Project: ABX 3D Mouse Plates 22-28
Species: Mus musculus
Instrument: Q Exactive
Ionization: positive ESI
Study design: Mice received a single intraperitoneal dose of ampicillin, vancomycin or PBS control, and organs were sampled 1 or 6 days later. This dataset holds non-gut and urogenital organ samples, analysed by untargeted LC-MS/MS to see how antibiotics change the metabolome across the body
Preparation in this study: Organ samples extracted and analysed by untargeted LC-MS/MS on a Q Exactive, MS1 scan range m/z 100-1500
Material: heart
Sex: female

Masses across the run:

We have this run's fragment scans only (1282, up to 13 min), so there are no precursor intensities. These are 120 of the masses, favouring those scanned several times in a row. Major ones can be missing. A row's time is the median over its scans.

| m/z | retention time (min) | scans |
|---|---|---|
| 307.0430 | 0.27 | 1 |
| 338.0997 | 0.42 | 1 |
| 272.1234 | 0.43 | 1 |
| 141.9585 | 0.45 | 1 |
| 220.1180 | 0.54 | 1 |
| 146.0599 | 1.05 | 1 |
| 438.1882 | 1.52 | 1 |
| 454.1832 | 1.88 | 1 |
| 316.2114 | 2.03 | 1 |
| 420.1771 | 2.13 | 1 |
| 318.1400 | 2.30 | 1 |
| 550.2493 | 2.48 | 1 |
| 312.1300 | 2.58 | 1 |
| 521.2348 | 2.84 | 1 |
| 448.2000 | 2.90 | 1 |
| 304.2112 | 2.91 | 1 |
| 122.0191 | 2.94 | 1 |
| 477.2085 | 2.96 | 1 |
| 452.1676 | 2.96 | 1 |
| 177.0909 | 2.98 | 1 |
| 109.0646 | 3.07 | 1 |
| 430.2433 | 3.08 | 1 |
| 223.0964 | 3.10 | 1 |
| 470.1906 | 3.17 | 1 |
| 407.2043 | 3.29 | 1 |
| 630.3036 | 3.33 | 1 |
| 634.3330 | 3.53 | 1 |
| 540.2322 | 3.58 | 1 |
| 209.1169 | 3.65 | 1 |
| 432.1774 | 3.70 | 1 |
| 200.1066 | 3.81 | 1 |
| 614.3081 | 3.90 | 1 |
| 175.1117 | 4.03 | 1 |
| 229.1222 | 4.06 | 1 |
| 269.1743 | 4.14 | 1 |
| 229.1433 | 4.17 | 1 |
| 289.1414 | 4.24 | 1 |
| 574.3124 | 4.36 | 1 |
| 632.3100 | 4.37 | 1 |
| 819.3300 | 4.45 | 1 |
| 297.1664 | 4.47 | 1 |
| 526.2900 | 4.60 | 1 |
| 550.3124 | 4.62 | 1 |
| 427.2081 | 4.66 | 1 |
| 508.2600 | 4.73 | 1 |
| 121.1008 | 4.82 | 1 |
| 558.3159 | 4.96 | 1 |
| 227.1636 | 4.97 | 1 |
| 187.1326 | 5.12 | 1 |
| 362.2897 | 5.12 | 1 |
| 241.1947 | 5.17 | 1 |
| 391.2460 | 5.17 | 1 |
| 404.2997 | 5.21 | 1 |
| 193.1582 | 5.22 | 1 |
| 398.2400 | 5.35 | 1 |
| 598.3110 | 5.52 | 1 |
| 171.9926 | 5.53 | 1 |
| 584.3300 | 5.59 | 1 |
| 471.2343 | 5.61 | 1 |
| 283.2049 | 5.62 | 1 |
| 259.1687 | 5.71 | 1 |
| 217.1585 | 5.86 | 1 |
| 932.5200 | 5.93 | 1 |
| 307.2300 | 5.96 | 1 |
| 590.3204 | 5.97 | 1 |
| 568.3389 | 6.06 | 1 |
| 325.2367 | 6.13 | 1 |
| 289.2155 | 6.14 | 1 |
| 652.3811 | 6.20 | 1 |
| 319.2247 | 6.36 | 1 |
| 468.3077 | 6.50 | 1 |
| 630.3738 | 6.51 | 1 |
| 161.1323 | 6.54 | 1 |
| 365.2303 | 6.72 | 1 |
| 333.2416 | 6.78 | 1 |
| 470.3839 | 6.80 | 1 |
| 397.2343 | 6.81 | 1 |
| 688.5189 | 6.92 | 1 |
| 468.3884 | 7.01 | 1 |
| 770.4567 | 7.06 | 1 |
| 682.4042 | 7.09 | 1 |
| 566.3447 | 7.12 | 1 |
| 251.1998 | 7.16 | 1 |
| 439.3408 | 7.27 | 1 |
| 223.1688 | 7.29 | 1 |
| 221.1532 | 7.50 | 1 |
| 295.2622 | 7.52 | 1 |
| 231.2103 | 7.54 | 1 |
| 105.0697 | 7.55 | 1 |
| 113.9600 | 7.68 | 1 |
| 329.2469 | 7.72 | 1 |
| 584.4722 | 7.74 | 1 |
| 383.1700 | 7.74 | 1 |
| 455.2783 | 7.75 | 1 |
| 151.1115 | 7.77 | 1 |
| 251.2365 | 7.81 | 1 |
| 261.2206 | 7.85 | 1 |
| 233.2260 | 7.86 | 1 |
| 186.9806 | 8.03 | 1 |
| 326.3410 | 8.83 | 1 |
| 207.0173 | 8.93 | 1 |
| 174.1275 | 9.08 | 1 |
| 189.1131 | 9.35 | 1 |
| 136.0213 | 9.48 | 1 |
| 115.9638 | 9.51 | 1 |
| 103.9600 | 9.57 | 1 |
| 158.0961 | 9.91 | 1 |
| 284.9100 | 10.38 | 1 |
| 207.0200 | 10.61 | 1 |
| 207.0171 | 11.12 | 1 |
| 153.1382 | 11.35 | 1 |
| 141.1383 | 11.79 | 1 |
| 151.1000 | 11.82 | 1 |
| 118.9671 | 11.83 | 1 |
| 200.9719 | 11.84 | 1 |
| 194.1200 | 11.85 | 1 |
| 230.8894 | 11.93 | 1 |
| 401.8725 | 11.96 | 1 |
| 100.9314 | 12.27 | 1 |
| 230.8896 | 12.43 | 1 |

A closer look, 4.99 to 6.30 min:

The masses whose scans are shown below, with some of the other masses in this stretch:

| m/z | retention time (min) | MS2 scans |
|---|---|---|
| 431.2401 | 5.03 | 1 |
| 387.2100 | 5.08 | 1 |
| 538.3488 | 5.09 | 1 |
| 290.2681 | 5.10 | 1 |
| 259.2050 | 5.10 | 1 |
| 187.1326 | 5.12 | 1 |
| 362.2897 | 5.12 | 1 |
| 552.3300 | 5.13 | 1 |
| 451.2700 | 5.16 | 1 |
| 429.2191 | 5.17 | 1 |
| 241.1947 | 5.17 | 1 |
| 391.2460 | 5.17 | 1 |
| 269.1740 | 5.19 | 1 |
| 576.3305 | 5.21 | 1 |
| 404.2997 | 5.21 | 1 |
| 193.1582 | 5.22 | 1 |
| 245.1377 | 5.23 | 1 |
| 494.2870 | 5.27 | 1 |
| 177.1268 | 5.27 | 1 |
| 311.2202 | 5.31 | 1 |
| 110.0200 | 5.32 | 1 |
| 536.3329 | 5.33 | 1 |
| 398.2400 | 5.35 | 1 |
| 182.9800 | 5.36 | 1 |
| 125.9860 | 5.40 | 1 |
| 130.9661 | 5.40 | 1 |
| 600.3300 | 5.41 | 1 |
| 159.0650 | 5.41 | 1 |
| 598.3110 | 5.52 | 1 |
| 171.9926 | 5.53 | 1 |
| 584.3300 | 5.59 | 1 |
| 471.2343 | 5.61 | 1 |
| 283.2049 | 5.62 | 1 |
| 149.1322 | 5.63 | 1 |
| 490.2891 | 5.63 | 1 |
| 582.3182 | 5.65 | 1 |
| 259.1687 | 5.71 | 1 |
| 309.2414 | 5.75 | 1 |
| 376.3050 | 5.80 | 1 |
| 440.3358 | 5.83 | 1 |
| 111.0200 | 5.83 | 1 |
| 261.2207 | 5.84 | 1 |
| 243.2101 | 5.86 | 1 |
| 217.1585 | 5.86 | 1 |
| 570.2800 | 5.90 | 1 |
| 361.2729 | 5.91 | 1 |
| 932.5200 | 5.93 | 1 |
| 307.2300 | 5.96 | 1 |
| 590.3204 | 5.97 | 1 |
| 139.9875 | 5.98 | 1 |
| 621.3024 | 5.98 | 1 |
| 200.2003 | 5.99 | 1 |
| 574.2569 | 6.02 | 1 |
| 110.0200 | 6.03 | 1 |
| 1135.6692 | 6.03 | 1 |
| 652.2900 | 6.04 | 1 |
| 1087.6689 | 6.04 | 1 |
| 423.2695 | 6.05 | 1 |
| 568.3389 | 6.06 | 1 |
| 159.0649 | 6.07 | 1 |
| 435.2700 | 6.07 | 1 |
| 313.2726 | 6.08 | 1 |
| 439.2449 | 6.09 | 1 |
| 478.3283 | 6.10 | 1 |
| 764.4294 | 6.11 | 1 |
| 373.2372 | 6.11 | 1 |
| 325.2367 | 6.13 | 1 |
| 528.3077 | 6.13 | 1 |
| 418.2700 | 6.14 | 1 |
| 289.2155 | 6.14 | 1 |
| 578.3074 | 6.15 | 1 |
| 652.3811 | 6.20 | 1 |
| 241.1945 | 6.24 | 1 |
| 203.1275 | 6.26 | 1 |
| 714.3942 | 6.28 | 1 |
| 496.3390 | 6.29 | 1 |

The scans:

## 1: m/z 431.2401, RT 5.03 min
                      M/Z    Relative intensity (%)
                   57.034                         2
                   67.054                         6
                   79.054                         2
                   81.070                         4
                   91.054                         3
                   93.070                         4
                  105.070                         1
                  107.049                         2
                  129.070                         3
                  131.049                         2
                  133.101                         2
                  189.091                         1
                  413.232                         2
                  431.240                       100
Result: By mass alone: 133.101 C10H13+, 129.070 C10H9+, 107.049 C7H7O+, 105.070 C8H9+, 93.070 C7H9+, 91.054 C7H7+, 81.070 C6H9+, 79.054 C6H7+, 67.054 C5H7+, 57.034 C3H5O+. Ranked ion formulas (unconfirmed): C23H36NaO6+, score 0.16. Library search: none.

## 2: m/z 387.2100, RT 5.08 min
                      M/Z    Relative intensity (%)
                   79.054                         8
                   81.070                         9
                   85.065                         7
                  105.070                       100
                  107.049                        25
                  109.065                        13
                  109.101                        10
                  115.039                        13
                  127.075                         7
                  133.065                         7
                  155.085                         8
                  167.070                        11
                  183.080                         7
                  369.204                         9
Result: By mass alone: 167.070 C9H11O3+, 127.075 C7H11O2+, 115.039 C5H7O3+, 109.101 C8H13+, 109.065 C7H9O+, 107.049 C7H7O+, 105.070 C8H9+, 85.065 C5H9O+, 81.070 C6H9+, 79.054 C6H7+. No confident formula. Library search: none.

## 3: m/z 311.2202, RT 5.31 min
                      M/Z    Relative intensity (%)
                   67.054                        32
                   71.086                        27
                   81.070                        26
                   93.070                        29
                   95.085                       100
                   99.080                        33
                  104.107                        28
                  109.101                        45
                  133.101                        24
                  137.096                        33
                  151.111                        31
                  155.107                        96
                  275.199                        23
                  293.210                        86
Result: Neutral losses: H2O to 293.210, 2 H2O to 275.199. By mass alone: 155.107 C9H15O2+, 151.111 C10H15O+, 137.096 C9H13O+, 133.101 C10H13+, 109.101 C8H13+, 104.107 C5H14NO+, 99.080 C6H11O+, 95.085 C7H11+, 93.070 C7H9+, 81.070 C6H9+, 71.086 C5H11+, 67.054 C5H7+. No confident formula. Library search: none.

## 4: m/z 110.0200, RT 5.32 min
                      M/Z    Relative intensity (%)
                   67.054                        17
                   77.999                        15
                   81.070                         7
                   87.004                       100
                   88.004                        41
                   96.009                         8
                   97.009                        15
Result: Likely inorganic or metal-containing ion. A better scan would help confirm this. Confidence 0.89.

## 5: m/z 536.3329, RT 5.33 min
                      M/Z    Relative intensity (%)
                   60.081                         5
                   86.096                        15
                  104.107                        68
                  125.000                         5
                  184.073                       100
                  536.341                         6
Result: A weak lead: LPC 18:2;O, C26H50NO8P, [M+H]+. Confidence 0.95.
Peak formulas, by exact mass:
  184.073 C5H15NO4P+
  125.000 C2H6O4P+
  104.107 C5H14NO+
  86.096 C5H12N+
  60.081 C3H10N+

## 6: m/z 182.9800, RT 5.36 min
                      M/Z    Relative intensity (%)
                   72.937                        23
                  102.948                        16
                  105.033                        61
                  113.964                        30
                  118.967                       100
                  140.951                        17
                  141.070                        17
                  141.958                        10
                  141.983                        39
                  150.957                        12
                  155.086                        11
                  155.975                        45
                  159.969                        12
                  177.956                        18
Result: Likely inorganic or metal-containing ion. Confidence 0.80.

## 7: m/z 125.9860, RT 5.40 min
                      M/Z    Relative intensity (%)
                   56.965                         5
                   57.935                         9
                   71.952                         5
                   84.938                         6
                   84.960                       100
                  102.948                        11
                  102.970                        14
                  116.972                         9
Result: Likely inorganic or metal-containing ion. Confidence 0.80.

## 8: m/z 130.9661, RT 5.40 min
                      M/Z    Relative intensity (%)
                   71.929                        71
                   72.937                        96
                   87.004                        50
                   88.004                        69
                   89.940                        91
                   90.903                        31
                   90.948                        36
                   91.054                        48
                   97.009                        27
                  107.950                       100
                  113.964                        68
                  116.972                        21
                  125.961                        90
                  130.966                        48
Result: Likely iron adduct ion: FeC2H5NO2+. Confidence 0.97.

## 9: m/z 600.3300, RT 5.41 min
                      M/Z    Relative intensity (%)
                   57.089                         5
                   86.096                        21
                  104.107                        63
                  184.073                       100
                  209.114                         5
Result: A weak lead: PC 22:5;O, C30H50NO9P, [M+H]+. Confidence 0.68.
Peak formulas, by exact mass:
  184.073 C5H15NO4P+
  104.107 C5H14NO+
  86.096 C5H12N+

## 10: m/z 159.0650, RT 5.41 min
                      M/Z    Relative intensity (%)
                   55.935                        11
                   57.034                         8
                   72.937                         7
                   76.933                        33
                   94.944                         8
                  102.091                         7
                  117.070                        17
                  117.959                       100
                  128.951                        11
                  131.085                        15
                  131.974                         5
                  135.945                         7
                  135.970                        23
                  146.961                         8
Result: Best ion formula, uncertain: C7H11O4+. A better scan would help confirm this. Much of the strong signal is not assigned to this ion.

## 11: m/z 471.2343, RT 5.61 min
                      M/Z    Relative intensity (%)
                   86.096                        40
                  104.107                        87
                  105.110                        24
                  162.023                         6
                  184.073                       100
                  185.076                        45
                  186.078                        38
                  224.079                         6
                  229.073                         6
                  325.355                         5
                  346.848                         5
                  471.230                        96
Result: By mass alone: 104.107 C5H14NO+, 86.096 C5H12N+. No confident formula. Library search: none.

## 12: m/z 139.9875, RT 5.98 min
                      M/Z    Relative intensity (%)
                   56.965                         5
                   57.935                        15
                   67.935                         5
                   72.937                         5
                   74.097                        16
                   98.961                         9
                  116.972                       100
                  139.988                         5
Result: Likely inorganic or metal-containing ion. Confidence 0.80.

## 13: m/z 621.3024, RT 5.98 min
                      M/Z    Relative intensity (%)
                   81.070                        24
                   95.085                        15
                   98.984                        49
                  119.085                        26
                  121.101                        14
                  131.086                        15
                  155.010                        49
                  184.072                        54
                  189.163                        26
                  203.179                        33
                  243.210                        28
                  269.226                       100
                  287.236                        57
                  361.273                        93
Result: Ranked ion formulas (unconfirmed): C29H50O12P+, score 0.61; C34H46NaO9+, score 0.16. The first would be C29H49O12P as [M+H]+. If C29H50O12P+: peaks explained: 361.273 C23H37O3+, 287.236 C20H31O+, 269.226 C20H29+, 243.210 C18H27+, 203.179 C15H23+, 189.163 C14H21+, 155.010 C3H8O5P+, 131.086 C10H11+, 121.101 C9H13+, 119.085 C9H11+, 98.984 H4O4P+, 95.085 C7H11+, 81.070 C6H9+. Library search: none.

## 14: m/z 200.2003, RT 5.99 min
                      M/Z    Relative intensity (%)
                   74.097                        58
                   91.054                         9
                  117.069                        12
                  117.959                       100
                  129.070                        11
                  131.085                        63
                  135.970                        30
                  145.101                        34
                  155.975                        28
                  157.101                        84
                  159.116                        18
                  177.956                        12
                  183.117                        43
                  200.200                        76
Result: Ion formula C12H26NO+; adduct and structure open. A better scan would help confirm this. Much of the strong signal is not assigned to this ion.

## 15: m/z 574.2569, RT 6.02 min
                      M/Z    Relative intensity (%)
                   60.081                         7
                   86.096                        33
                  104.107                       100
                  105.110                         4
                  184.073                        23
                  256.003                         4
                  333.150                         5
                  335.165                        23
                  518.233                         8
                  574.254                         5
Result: By mass alone: 104.107 C5H14NO+, 86.096 C5H12N+, 60.081 C3H10N+. No confident formula. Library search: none.

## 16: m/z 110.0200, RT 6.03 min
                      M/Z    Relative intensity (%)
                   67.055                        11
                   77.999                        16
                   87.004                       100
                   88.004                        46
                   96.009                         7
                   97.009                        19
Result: Likely inorganic or metal-containing ion. A better scan would help confirm this. Confidence 0.89.

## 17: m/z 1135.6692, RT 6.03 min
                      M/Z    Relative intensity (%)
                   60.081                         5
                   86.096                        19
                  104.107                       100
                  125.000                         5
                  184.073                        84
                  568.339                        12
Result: Best ion formula, uncertain: C60H101N2O14P2+. A better scan would help confirm this. Confidence 0.80.
Peak formulas, by exact mass:
  184.073 C5H15NO4P+
  125.000 C2H6O4P+
  104.107 C5H14NO+
  86.096 C5H12N+
  60.081 C3H10N+

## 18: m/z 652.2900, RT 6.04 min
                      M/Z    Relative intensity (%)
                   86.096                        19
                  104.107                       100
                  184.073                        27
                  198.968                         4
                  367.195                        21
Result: By mass alone: 104.107 C5H14NO+, 86.096 C5H12N+. No confident formula. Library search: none.

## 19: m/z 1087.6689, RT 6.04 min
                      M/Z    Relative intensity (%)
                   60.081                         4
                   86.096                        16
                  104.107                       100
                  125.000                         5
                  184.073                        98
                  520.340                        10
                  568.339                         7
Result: Best ion formula, uncertain: C56H101N2O14P2+. Confidence 0.59.
Peak formulas, by exact mass:
  184.073 C5H15NO4P+
  125.000 C2H6O4P+
  104.107 C5H14NO+
  86.096 C5H12N+
  60.081 C3H10N+

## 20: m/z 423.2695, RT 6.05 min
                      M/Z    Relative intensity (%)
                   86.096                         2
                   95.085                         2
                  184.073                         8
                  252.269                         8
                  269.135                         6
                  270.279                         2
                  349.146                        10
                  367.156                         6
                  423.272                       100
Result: By mass alone: 95.085 C7H11+, 86.096 C5H12N+. No confident formula. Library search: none.

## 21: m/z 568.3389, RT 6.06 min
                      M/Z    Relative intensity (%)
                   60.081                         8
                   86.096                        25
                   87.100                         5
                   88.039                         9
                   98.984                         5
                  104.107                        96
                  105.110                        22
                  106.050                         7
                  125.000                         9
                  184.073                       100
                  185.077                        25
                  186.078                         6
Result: Fragments are those of a lysophosphatidylcholine. Mass fits LPC 22:6, C30H50NO7P, as [M+H]+.
Peak formulas, by exact mass:
  184.073 C5H15NO4P+
  125.000 C2H6O4P+
  106.050 C3H8NO3+
  104.107 C5H14NO+
  98.984 H4O4P+
  88.039 C3H6NO2+
  86.096 C5H12N+
  60.081 C3H10N+

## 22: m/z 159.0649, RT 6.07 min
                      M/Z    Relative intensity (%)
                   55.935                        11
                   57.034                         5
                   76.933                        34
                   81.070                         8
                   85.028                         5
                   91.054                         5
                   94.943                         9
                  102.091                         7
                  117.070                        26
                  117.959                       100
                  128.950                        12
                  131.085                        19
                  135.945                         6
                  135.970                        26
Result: Best ion formula, uncertain: C7H11O4+. A better scan would help confirm this. Much of the strong signal is not assigned to this ion.

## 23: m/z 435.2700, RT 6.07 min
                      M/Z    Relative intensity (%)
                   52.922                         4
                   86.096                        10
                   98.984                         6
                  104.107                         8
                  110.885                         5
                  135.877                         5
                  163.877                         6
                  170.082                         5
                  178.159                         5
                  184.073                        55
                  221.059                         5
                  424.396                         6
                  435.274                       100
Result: By mass alone: 170.082 C8H12NO3+, 104.107 C5H14NO+, 86.096 C5H12N+. No confident formula. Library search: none.

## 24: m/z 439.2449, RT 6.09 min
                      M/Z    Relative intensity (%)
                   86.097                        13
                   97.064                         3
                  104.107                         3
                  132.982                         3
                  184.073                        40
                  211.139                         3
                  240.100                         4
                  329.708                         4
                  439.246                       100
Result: By mass alone: 104.107 C5H14NO+, 86.097 C5H12N+. No confident formula. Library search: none.

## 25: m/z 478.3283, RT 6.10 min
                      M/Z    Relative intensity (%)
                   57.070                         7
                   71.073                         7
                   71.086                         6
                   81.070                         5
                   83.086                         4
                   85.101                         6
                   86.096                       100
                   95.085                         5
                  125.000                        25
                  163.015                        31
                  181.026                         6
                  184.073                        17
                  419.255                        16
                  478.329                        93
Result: Probably LPC 16:0, C24H50NO7P, as [M+H-H2O]+. Confidence 0.82.
Peak formulas, by exact mass:
  478.329 C24H49NO6P+ (precursor)
  419.255 C21H40O6P+
  184.073 C5H15NO4P+
  181.026 C5H10O5P+
  163.015 C5H8O4P+
  125.000 C2H6O4P+
  95.085 C7H11+
  86.096 C5H12N+
  85.101 C6H13+
  83.086 C6H11+
  81.070 C6H9+
  71.086 C5H11+
  57.070 C4H9+

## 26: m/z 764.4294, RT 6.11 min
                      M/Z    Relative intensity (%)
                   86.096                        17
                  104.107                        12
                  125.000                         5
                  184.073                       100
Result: By mass alone: 104.107 C5H14NO+, 86.096 C5H12N+. No confident formula. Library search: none.

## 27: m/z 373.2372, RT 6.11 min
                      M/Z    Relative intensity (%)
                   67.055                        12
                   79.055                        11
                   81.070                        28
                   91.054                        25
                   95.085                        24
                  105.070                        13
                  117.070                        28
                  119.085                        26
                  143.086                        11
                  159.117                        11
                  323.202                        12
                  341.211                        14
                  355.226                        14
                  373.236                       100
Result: Neutral losses: H2O to 355.226, CH4O to 341.211. By mass alone: 159.117 C12H15+, 143.086 C11H11+, 119.085 C9H11+, 117.070 C9H9+, 105.070 C8H9+, 95.085 C7H11+, 91.054 C7H7+, 81.070 C6H9+, 79.055 C6H7+, 67.055 C5H7+. No confident formula. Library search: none.

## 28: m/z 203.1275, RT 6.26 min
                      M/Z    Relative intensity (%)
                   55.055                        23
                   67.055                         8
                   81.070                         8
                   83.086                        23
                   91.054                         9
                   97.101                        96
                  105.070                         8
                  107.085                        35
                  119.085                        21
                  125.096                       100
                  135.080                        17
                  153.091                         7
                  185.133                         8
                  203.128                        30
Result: [M+H]+ of C10H18O4; best candidate, uncertain: COC(=O)CCCCCCCC(=O)O. Confidence 0.51.
Structure candidates for C10H18O4 [M+H]+, most likely first:
  COC(=O)CCCCCCCC(=O)O: 51%
  Sebacic acid, O=C(O)CCCCCCCCC(=O)O: 9%
  not listed: 40%
Peak formulas, by exact mass:
  203.128 C10H19O4+ (precursor)
  153.091 C9H13O2+
  135.080 C9H11O+
  125.096 C8H13O+
  119.085 C9H11+
  107.085 C8H11+
  105.070 C8H9+
  97.101 C7H13+
  91.054 C7H7+
  83.086 C6H11+
  81.070 C6H9+
  67.055 C5H7+
  55.055 C4H7+

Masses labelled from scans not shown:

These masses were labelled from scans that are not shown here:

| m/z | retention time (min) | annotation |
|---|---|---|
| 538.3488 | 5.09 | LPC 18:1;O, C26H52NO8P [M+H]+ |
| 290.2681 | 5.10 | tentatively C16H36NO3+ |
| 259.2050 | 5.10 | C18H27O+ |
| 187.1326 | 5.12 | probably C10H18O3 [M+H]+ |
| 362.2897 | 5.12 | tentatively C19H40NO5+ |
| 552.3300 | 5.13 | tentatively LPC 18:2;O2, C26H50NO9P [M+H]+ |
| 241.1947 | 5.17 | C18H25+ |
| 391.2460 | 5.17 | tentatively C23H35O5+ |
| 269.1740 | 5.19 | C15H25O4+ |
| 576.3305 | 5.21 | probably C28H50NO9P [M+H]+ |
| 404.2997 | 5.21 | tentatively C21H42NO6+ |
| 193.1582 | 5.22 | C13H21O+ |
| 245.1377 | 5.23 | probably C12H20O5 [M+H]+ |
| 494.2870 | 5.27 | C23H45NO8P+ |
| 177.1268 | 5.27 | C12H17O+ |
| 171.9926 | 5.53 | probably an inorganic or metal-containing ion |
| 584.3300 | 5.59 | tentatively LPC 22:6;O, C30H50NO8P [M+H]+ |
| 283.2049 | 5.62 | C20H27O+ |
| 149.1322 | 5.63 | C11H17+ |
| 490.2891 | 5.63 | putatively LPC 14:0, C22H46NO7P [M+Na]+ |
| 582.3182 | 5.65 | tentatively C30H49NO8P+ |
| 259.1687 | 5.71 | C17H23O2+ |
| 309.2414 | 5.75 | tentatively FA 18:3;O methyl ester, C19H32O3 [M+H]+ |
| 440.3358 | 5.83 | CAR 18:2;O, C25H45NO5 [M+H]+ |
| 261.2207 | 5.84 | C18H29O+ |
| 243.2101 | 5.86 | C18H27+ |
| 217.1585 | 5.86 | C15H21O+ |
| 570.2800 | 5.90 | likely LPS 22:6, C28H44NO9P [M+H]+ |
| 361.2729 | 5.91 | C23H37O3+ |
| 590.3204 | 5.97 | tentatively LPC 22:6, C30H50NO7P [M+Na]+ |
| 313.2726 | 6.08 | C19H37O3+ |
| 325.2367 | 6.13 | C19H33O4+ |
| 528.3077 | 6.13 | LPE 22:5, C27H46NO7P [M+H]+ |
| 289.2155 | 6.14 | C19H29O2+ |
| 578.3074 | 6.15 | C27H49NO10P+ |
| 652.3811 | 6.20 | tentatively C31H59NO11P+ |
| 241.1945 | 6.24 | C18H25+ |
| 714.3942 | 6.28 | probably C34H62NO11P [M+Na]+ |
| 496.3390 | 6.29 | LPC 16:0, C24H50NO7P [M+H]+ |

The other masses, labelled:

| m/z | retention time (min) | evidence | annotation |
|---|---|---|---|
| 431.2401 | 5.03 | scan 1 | not assigned |
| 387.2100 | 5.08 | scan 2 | not assigned |
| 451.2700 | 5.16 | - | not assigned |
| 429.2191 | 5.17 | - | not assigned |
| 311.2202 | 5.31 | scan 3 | not assigned |
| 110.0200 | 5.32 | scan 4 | probably an inorganic or metal-containing ion |
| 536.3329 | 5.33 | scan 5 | tentatively LPC 18:2;O, C26H50NO8P [M+H]+ |
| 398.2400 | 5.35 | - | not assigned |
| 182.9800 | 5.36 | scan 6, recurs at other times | probably an inorganic or metal-containing ion (perhaps background, or a peak's tail) |
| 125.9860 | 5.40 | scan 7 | probably an inorganic or metal-containing ion |
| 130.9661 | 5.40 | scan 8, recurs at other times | probably an iron adduct ion (perhaps background, or a peak's tail) |
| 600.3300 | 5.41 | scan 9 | tentatively PC 22:5;O, C30H50NO9P [M+H]+ |
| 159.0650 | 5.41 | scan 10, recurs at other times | tentatively C7H11O4+ (the spectrum may be mixed) (perhaps background, or a peak's tail) |
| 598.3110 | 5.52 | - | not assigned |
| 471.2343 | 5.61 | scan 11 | not assigned |
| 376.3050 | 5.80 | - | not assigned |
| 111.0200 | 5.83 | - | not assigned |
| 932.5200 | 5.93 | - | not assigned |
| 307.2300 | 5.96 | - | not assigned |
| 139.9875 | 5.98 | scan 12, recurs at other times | probably an inorganic or metal-containing ion (perhaps background, or a peak's tail) |
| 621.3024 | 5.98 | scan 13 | not assigned |
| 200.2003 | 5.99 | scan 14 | probably C12H26NO+ (the spectrum may be mixed) |
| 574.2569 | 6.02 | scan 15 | not assigned |
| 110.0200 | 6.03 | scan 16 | probably an inorganic or metal-containing ion |
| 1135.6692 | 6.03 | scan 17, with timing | probably [2M+H]+ of the molecule that gives 568.3389 (LPC 22:6) |
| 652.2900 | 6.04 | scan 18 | not assigned |
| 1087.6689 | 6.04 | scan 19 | tentatively C56H101N2O14P2+ |
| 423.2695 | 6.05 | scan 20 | not assigned |
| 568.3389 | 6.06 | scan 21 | LPC 22:6, C30H50NO7P [M+H]+ |
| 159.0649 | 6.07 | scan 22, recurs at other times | tentatively C7H11O4+ (the spectrum may be mixed) (perhaps background, or a peak's tail) |
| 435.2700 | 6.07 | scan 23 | not assigned |
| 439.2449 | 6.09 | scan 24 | not assigned |
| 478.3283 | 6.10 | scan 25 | likely LPC 16:0, C24H50NO7P [M+H-H2O]+ |
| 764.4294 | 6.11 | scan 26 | not assigned |
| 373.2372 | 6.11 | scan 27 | not assigned |
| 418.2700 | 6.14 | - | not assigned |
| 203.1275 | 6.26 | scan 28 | tentatively COC(=O)CCCCCCCC(=O)O, C10H18O4 [M+H]+ |

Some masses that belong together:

- At 6.06 min, 2 masses probably come from one molecule, LPC 22:6 (C30H50NO7P): 568.3389 [M+H]+ and 1135.6692 [2M+H]+.